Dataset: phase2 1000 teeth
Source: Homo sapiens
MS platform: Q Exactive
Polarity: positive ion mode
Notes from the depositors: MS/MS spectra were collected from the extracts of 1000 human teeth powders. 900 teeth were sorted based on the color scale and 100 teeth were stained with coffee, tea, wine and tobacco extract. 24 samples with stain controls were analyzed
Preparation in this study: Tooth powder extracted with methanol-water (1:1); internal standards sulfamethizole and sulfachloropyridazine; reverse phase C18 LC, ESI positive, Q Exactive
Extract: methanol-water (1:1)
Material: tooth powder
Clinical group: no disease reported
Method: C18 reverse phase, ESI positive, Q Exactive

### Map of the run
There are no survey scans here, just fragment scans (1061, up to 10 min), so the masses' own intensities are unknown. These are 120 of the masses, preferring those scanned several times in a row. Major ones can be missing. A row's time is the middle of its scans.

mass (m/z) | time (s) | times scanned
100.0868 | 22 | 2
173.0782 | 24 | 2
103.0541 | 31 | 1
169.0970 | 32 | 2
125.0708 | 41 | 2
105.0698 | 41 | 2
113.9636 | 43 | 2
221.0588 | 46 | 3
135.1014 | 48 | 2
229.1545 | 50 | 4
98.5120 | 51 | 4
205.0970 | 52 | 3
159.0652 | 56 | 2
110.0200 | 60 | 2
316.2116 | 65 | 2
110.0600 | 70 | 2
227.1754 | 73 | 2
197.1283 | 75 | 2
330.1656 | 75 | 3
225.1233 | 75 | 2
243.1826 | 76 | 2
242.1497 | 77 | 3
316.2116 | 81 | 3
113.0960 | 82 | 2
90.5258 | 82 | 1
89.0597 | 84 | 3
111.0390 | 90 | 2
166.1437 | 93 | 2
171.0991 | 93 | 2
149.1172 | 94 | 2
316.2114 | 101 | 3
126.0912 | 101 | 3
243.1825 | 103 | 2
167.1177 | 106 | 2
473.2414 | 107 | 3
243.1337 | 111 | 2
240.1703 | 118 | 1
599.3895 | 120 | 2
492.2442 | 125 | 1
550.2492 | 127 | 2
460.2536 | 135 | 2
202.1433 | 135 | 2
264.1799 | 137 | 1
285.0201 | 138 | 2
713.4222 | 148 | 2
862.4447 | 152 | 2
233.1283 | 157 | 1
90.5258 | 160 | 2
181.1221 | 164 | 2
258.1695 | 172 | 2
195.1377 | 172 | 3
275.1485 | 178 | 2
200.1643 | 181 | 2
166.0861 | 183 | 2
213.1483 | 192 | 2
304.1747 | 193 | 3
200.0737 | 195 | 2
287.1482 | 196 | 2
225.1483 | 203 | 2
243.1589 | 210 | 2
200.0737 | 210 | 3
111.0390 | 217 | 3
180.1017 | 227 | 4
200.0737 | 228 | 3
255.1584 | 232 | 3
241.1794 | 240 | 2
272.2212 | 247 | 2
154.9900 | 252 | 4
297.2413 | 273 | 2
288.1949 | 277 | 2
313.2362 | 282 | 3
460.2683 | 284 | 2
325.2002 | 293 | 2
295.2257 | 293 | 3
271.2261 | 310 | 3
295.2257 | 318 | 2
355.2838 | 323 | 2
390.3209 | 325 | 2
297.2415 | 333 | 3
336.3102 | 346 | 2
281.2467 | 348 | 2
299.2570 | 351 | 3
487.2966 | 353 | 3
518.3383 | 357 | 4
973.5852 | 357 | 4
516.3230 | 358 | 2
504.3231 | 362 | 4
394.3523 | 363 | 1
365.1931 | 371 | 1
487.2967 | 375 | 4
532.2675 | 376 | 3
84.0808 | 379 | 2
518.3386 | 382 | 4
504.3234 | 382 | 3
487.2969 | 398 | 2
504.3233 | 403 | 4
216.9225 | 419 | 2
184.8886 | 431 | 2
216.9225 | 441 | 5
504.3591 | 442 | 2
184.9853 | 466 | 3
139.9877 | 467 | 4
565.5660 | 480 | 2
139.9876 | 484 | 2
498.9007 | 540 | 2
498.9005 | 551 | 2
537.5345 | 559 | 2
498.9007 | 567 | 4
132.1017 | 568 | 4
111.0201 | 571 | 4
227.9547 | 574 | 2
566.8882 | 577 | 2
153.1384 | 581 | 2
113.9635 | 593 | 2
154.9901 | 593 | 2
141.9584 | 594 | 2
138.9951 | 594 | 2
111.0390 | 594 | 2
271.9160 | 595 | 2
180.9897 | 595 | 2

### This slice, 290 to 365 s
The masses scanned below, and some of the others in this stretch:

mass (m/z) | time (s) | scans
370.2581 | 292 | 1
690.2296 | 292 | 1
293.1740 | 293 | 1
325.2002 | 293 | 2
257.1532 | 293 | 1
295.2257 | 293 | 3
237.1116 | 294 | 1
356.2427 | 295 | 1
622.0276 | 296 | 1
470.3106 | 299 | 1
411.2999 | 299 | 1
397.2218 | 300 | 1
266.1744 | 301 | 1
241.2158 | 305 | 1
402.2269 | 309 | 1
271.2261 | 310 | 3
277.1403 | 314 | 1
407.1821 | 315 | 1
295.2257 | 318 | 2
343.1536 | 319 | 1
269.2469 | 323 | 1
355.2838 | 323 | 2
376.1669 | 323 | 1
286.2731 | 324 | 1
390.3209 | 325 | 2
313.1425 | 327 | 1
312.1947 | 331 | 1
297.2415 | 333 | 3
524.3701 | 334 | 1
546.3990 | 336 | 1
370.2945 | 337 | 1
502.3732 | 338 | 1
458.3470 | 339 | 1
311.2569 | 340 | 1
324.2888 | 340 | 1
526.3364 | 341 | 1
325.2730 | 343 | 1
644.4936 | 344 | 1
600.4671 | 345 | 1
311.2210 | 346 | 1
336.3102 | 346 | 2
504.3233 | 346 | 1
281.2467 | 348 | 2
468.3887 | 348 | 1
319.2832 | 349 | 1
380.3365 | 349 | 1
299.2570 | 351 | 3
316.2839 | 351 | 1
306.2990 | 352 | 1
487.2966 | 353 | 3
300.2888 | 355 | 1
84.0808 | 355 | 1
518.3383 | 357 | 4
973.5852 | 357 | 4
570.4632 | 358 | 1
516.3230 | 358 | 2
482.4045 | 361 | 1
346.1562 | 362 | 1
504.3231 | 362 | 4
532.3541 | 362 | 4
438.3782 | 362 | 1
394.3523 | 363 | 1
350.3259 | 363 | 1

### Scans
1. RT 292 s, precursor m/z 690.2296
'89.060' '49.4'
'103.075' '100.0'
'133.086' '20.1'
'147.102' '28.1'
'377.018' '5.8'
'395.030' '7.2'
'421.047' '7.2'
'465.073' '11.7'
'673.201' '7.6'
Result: Low-mass fragments fit 147.102 C7H15O3+, 133.086 C6H13O3+, 103.075 C5H11O2+, 89.060 C4H9O2+.

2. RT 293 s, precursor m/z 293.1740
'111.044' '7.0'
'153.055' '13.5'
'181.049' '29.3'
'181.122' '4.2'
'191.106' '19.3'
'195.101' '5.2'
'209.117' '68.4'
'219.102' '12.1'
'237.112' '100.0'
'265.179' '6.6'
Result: Precursor loses C4H8 to 237.112. Likely formula C17H24O4 ([M+H]+, ion C17H25O4+). Estimated probability 0.83.

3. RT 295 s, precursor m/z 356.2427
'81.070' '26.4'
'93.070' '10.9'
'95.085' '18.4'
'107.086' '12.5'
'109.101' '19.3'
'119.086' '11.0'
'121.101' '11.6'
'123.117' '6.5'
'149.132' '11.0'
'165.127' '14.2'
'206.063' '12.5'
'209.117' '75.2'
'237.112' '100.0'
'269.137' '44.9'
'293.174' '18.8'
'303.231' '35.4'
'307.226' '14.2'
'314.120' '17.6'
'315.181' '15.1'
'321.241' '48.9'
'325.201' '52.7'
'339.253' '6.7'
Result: Precursor loses CH5N to 325.201. Likely formula C19H30O5 ([M+NH4]+, ion C19H34NO5+). A better scan would help confirm this. Estimated probability 0.71.

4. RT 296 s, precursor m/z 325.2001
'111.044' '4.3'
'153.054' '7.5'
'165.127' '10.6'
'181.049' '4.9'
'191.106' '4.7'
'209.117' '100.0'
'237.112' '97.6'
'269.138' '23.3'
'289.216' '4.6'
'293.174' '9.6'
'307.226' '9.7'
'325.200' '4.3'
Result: Precursor loses C4H8 to 269.138. Likely formula C18H28O5 ([M+H]+, ion C18H29O5+). Estimated probability 0.83.

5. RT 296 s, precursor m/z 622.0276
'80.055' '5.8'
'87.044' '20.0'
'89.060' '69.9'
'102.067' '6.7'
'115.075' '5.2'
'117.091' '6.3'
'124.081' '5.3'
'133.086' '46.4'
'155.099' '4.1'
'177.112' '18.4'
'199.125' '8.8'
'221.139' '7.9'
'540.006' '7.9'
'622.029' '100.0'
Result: Low-mass fragments fit 133.086 C6H13O3+, 117.091 C6H13O2+, 115.075 C6H11O2+, 89.060 C4H9O2+, 87.044 C4H7O2+.

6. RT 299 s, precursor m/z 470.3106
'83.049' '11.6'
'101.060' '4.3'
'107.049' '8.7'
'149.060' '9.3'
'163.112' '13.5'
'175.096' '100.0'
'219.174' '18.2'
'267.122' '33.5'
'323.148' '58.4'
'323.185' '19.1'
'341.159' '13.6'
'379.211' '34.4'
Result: Likely formula C25H40O7 ([M+NH4]+, ion C25H44NO7+). Estimated probability 0.84.
Chance of each structure for C25H40O7 [M+NH4]+:
  0.20 CCC(=O)OCC(CO)(CO)COC(=O)CCc1cc(C(C)(C)C)c(O)c(C(C)(C)C)c1 (in silico)
  0.80 not listed

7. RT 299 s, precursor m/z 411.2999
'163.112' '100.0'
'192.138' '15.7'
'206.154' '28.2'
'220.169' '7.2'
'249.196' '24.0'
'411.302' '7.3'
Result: [M+H]+ of C26H38N2O2; a weak lead is Cc1cc(CN2CCCN(Cc3cc(C)cc(C(C)C)c3O)C2)c(O)c(C(C)C)c1 or something close to it. Estimated probability 0.51.
Chance of each structure for C26H38N2O2 [M+H]+:
  0.34 Cc1cc(CN2CCCN(Cc3cc(C)cc(C(C)C)c3O)C2)c(O)c(C(C)C)c1
  0.17 CC(C)(C)c1ccc(O)c(CN2CCCN(Cc3cc(C(C)(C)C)ccc3O)C2)c1
  0.07 Cc1c(C)c(CN2CCCN(Cc3c(C)c(C)c(O)c(C)c3C)C2)c(C)c(C)c1O
  0.05 Cc1cc(CN2CCCN(Cc3cc(C)c(O)c(C(C)C)c3)C2)cc(C(C)C)c1O
  0.37 not listed

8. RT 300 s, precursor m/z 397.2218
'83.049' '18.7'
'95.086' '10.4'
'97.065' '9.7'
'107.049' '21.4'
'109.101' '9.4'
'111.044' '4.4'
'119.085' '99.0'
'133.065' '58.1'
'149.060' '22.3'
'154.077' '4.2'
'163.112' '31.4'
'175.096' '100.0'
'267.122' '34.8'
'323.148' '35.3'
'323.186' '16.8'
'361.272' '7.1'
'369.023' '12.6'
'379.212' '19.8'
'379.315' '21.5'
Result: Precursor loses H2O to 379.212. Best ion formula, uncertain: C21H33O7+. Estimated probability 0.61.

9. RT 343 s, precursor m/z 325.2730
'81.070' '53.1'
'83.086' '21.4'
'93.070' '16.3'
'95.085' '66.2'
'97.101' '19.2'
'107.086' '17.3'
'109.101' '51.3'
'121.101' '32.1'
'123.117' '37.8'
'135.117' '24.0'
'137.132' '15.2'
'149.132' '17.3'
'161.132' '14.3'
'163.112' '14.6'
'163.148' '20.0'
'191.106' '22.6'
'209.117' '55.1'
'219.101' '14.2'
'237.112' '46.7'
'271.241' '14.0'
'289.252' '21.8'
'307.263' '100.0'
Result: Composition C20H37O3+; not identified further. Estimated probability 0.99.

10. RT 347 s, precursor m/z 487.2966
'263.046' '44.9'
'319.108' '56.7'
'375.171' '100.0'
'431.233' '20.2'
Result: Precursor loses C4H8 to 431.233. Tentatively CC(C)(C)c1cc2c(c(C(C)(C)C)c1)OP(=O)(O)Oc1c(cc(C(C)(C)C)cc1C(C)(C)C)C2 (C29H43O4P, [M+H]+). Estimated probability 0.54. Likely class: Organic phosphoric acids and derivatives.
Chance of each structure for C29H43O4P [M+H]+:
  0.54 CC(C)(C)c1cc2c(c(C(C)(C)C)c1)OP(=O)(O)Oc1c(cc(C(C)(C)C)cc1C(C)(C)C)C2
  0.04 CC(C)(C)c1ccc2c(C(C)(C)C)c1Cc1c(C(C)(C)C)ccc(c1C(C)(C)C)OP(=O)(O)O2
  0.04 COP1(=O)Oc2c(cc(C(C)(C)C)cc2C(C)(C)C)-c2cc(C(C)(C)C)cc(C(C)(C)C)c2O1
  0.04 CC(C)(C)c1cc2c(c(C(C)(C)C)c1)Cc1c(cc(C(C)(C)C)cc1C(C)(C)C)OP(=O)(O)O2
  0.34 not listed

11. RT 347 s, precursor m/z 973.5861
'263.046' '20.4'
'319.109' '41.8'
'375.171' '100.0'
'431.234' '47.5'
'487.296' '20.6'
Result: Appears at about the same time as scan 10, and together they fit one molecule, C29H43O4P, as [M+H]+ there and [2M+H]+ here. So this ion is probably C58H87O8P2+.

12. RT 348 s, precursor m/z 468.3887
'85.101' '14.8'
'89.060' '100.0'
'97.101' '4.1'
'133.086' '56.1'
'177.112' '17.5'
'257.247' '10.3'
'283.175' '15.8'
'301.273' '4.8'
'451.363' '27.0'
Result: Precursor loses NH3 to 451.363. Likely formula C24H50O7 ([M+NH4]+, ion C24H54NO7+). Estimated probability 0.82. Likely class: Organooxygen compounds.
Chance of each structure for C24H50O7 [M+NH4]+:
  0.38 Hexaethylene glycol monododecyl ether, CCCCCCCCCCCCOCCOCCOCCOCCOCCOCCO
  0.05 CCCCCCCCCCC(C)OCCOCCOCCOCCOCCOCCO (in silico)
  0.57 not listed

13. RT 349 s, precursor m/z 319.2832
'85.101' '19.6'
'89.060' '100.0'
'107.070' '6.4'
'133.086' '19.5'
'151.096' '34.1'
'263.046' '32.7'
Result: [M+H]+ of C18H38O4; a weak lead is Triethylene Glycol Monododecyl Ether, CCCCCCCCCCCCOCCOCCOCCO or something close to it. Estimated probability 0.54. Likely class: Organooxygen compounds.

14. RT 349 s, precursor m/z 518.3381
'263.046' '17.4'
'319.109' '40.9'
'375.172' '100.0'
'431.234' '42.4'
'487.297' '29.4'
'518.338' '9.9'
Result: Precursor loses CH5N to 487.297. Ranked ion formulas (unconfirmed): C30H49NO4P+ 0.37.

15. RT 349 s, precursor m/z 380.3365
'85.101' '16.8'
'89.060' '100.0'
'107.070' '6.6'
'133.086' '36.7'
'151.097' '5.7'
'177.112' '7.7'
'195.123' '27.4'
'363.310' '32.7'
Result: Precursor loses NH3 to 363.310. [M+NH4]+ of C20H42O5; probably 3,6,9,12-Tetraoxatetracosan-1-ol, CCCCCCCCCCCCOCCOCCOCCOCCO or a near isomer. Estimated probability 0.83. Likely class: Organooxygen compounds.

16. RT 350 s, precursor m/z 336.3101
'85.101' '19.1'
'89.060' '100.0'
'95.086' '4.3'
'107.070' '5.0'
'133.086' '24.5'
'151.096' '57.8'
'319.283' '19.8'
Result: Elutes with scan 13, and the two masses fit one molecule, C18H38O4, as [M+H]+ there and [M+NH4]+ here. Precursor loses NH3 to 319.283. [M+NH4]+ of C18H38O4; probably Triethylene Glycol Monododecyl Ether, CCCCCCCCCCCCOCCOCCOCCO or a near isomer. Estimated probability 0.72. Likely class: Organooxygen compounds.

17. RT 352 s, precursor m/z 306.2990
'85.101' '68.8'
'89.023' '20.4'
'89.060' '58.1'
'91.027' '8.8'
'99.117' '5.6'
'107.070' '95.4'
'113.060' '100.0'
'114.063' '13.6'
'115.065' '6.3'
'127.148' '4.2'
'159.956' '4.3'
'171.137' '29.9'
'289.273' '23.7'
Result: Precursor loses NH3 to 289.273. Likely formula C17H36O3 ([M+NH4]+, ion C17H40NO3+). Estimated probability 0.95.

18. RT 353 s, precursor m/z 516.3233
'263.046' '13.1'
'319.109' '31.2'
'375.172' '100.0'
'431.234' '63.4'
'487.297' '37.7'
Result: Best ion formula, uncertain: C32H42N3O3+. A better scan would help confirm this. Estimated probability 0.69.

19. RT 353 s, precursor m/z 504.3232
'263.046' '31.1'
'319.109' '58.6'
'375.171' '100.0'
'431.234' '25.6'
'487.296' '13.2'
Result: Precursor loses NH3 to 487.296. Tentatively CC(C)(C)c1cc2c(c(C(C)(C)C)c1)OP(=O)(O)Oc1c(cc(C(C)(C)C)cc1C(C)(C)C)C2 (C29H43O4P, [M+NH4]+). Estimated probability 0.63.
Chance of each structure for C29H43O4P [M+NH4]+:
  0.63 CC(C)(C)c1cc2c(c(C(C)(C)C)c1)OP(=O)(O)Oc1c(cc(C(C)(C)C)cc1C(C)(C)C)C2
  0.37 not listed

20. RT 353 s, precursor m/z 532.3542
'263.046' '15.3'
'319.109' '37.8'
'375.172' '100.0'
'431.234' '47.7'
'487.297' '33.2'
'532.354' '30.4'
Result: Precursor loses C2H7N to 487.297. Ranked ion formulas (unconfirmed): C31H51NO4P+ 0.37.

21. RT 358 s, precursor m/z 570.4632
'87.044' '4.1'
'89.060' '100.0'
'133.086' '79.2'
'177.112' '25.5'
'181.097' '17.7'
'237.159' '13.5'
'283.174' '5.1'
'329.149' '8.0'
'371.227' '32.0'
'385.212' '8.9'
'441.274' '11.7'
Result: Low-mass fragments fit 133.086 C6H13O3+, 89.060 C4H9O2+.

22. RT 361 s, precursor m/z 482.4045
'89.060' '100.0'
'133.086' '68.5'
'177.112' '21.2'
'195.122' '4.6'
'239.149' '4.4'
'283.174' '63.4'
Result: Likely formula C25H52O7 ([M+NH4]+, ion C25H56NO7+). Estimated probability 0.89. Likely class: Organooxygen compounds.
Chance of each structure for C25H52O7 [M+NH4]+:
  0.27 CCCCCCCCCCCCCOCCOCCOCCOCCOCCOCCO
  0.08 CCCCCCCCCCCC(C)OCCOCCOCCOCCOCCOCCO (in silico)
  0.65 not listed

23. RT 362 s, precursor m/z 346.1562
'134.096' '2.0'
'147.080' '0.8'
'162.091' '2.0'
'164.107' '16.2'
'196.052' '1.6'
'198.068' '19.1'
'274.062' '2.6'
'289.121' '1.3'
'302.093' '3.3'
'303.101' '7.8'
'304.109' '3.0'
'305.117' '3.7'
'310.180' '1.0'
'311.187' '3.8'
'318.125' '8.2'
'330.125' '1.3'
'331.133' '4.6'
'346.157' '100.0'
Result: Precursor loses C2H4 to 318.125, C3H6 to 304.109. Likely formula C20H24ClNO2 ([M+H]+, ion C20H25ClNO2+). Estimated probability 0.81.
Chance of each structure for C20H24ClNO2 [M+H]+:
  0.11 CC1=CC(=O)C(C(C)C)=CC1=Nc1cc(C(C)C)c(O)c(Cl)c1C (in silico)
  0.89 not listed

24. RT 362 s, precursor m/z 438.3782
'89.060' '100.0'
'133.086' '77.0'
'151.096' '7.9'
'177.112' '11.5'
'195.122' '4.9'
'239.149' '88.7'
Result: Likely formula C23H48O6 ([M+NH4]+, ion C23H52NO6+). Estimated probability 0.89. Likely class: Organooxygen compounds.
Chance of each structure for C23H48O6 [M+NH4]+:
  0.20 2-[2-[2-[2-(2-tridecoxyethoxy)ethoxy]ethoxy]ethoxy]ethanol, CCCCCCCCCCCCCOCCOCCOCCOCCOCCO
  0.11 CCCCCCCCCCCC(C)OCCOCCOCCOCCOCCO (in silico)
  0.69 not listed

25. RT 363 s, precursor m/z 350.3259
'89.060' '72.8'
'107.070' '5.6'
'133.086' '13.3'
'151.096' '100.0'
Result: [M+NH4]+ of C19H40O4; a weak lead is 2-[2-(2-tridecoxyethoxy)ethoxy]ethanol, CCCCCCCCCCCCCOCCOCCOCCO or something close to it. Estimated probability 0.50. Likely class: Organooxygen compounds.

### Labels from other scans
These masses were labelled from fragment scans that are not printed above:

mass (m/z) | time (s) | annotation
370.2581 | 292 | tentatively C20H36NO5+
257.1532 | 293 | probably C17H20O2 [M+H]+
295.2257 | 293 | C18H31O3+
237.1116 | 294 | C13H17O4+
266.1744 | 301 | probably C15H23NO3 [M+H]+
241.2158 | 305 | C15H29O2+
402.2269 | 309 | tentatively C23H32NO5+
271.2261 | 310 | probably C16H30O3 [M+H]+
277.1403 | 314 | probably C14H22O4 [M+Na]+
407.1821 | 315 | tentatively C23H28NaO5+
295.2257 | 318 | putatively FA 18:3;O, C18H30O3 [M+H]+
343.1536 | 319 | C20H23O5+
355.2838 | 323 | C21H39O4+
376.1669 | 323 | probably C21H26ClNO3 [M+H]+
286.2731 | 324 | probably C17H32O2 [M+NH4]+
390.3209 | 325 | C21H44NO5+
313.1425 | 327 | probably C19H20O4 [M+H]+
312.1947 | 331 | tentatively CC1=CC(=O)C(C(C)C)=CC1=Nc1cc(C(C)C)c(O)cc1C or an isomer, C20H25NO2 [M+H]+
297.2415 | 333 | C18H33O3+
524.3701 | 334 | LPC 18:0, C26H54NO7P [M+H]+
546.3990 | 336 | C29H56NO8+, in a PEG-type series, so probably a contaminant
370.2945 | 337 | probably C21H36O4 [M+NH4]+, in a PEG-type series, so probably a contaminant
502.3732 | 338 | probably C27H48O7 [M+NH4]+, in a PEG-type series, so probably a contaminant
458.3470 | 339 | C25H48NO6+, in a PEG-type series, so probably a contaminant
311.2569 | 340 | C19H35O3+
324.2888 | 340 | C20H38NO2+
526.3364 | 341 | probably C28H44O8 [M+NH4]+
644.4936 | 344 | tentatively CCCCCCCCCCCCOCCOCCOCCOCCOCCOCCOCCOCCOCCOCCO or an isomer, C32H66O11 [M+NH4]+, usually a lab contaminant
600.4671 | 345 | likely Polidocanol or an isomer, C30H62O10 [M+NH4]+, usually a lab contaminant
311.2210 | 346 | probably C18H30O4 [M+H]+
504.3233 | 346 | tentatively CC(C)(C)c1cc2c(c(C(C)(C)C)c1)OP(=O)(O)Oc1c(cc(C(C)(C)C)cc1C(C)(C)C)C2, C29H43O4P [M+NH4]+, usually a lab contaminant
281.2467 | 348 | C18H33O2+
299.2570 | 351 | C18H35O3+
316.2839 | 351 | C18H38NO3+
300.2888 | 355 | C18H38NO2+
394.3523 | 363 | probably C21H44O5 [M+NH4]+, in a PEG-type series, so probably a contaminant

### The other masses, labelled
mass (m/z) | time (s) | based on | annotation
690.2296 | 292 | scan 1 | unassigned
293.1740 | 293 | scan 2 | probably C17H24O4 [M+H]+
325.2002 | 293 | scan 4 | probably C18H28O5 [M+H]+
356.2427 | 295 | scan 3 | probably C19H30O5 [M+NH4]+
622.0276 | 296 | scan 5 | unassigned
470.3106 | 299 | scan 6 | probably C25H40O7 [M+NH4]+
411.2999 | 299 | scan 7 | tentatively Cc1cc(CN2CCCN(Cc3cc(C)cc(C(C)C)c3O)C2)c(O)c(C(C)C)c1 or an isomer, C26H38N2O2 [M+H]+
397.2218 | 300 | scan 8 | tentatively C21H33O7+
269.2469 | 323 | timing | probably [M+H]+ of the molecule that gives 286.2731 (C17H32O2)
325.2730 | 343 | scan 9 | C20H37O3+
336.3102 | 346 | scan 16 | likely Triethylene Glycol Monododecyl Ether or an isomer, C18H38O4 [M+NH4]+, usually a lab contaminant
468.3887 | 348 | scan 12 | probably C24H50O7 [M+NH4]+
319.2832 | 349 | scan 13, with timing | probably [M+H]+ of the molecule that gives 336.3102 (likely Triethylene Glycol Monododecyl Ether or an isomer), usually a lab contaminant
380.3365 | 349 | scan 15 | likely 3,6,9,12-Tetraoxatetracosan-1-ol or an isomer, C20H42O5 [M+NH4]+, usually a lab contaminant
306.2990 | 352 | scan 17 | probably C17H36O3 [M+NH4]+, in a PEG-type series, so probably a contaminant
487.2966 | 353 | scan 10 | tentatively CC(C)(C)c1cc2c(c(C(C)(C)C)c1)OP(=O)(O)Oc1c(cc(C(C)(C)C)cc1C(C)(C)C)C2, C29H43O4P [M+H]+, usually a lab contaminant
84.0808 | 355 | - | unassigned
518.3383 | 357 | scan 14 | unassigned
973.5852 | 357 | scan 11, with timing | probably [2M+H]+ of the molecule that gives 487.2966 (C29H43O4P), usually a lab contaminant
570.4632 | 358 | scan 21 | unassigned
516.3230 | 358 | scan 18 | tentatively C32H42N3O3+
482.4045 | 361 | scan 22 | probably C25H52O7 [M+NH4]+, in a PEG-type series, so probably a contaminant
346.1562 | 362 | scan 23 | probably C20H24ClNO2 [M+H]+
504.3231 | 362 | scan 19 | tentatively CC(C)(C)c1cc2c(c(C(C)(C)C)c1)OP(=O)(O)Oc1c(cc(C(C)(C)C)cc1C(C)(C)C)C2, C29H43O4P [M+NH4]+, usually a lab contaminant
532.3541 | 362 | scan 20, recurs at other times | unassigned (perhaps background, or a peak's tail)
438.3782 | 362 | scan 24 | probably C23H48O6 [M+NH4]+, in a PEG-type series, so probably a contaminant
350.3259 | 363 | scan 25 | tentatively 2-[2-(2-tridecoxyethoxy)ethoxy]ethanol or an isomer, C19H40O4 [M+NH4]+, usually a lab contaminant

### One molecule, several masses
- At 324 s, 2 masses probably come from one molecule, C17H32O2: 286.2731 [M+NH4]+ and 269.2469 [M+H]+.
- At 346 s, 2 masses probably come from one molecule, likely Triethylene Glycol Monododecyl Ether or an isomer (C18H38O4), usually a lab contaminant: 336.3102 [M+NH4]+ and 319.2832 [M+H]+.
- At 353 s, 2 masses probably come from one molecule, tentatively CC(C)(C)c1cc2c(c(C(C)(C)C)c1)OP(=O)(O)Oc1c(cc(C(C)(C)C)cc1C(C)(C)C)C2 (C29H43O4P), usually a lab contaminant: 487.2966 [M+H]+ and 973.5852 [2M+H]+.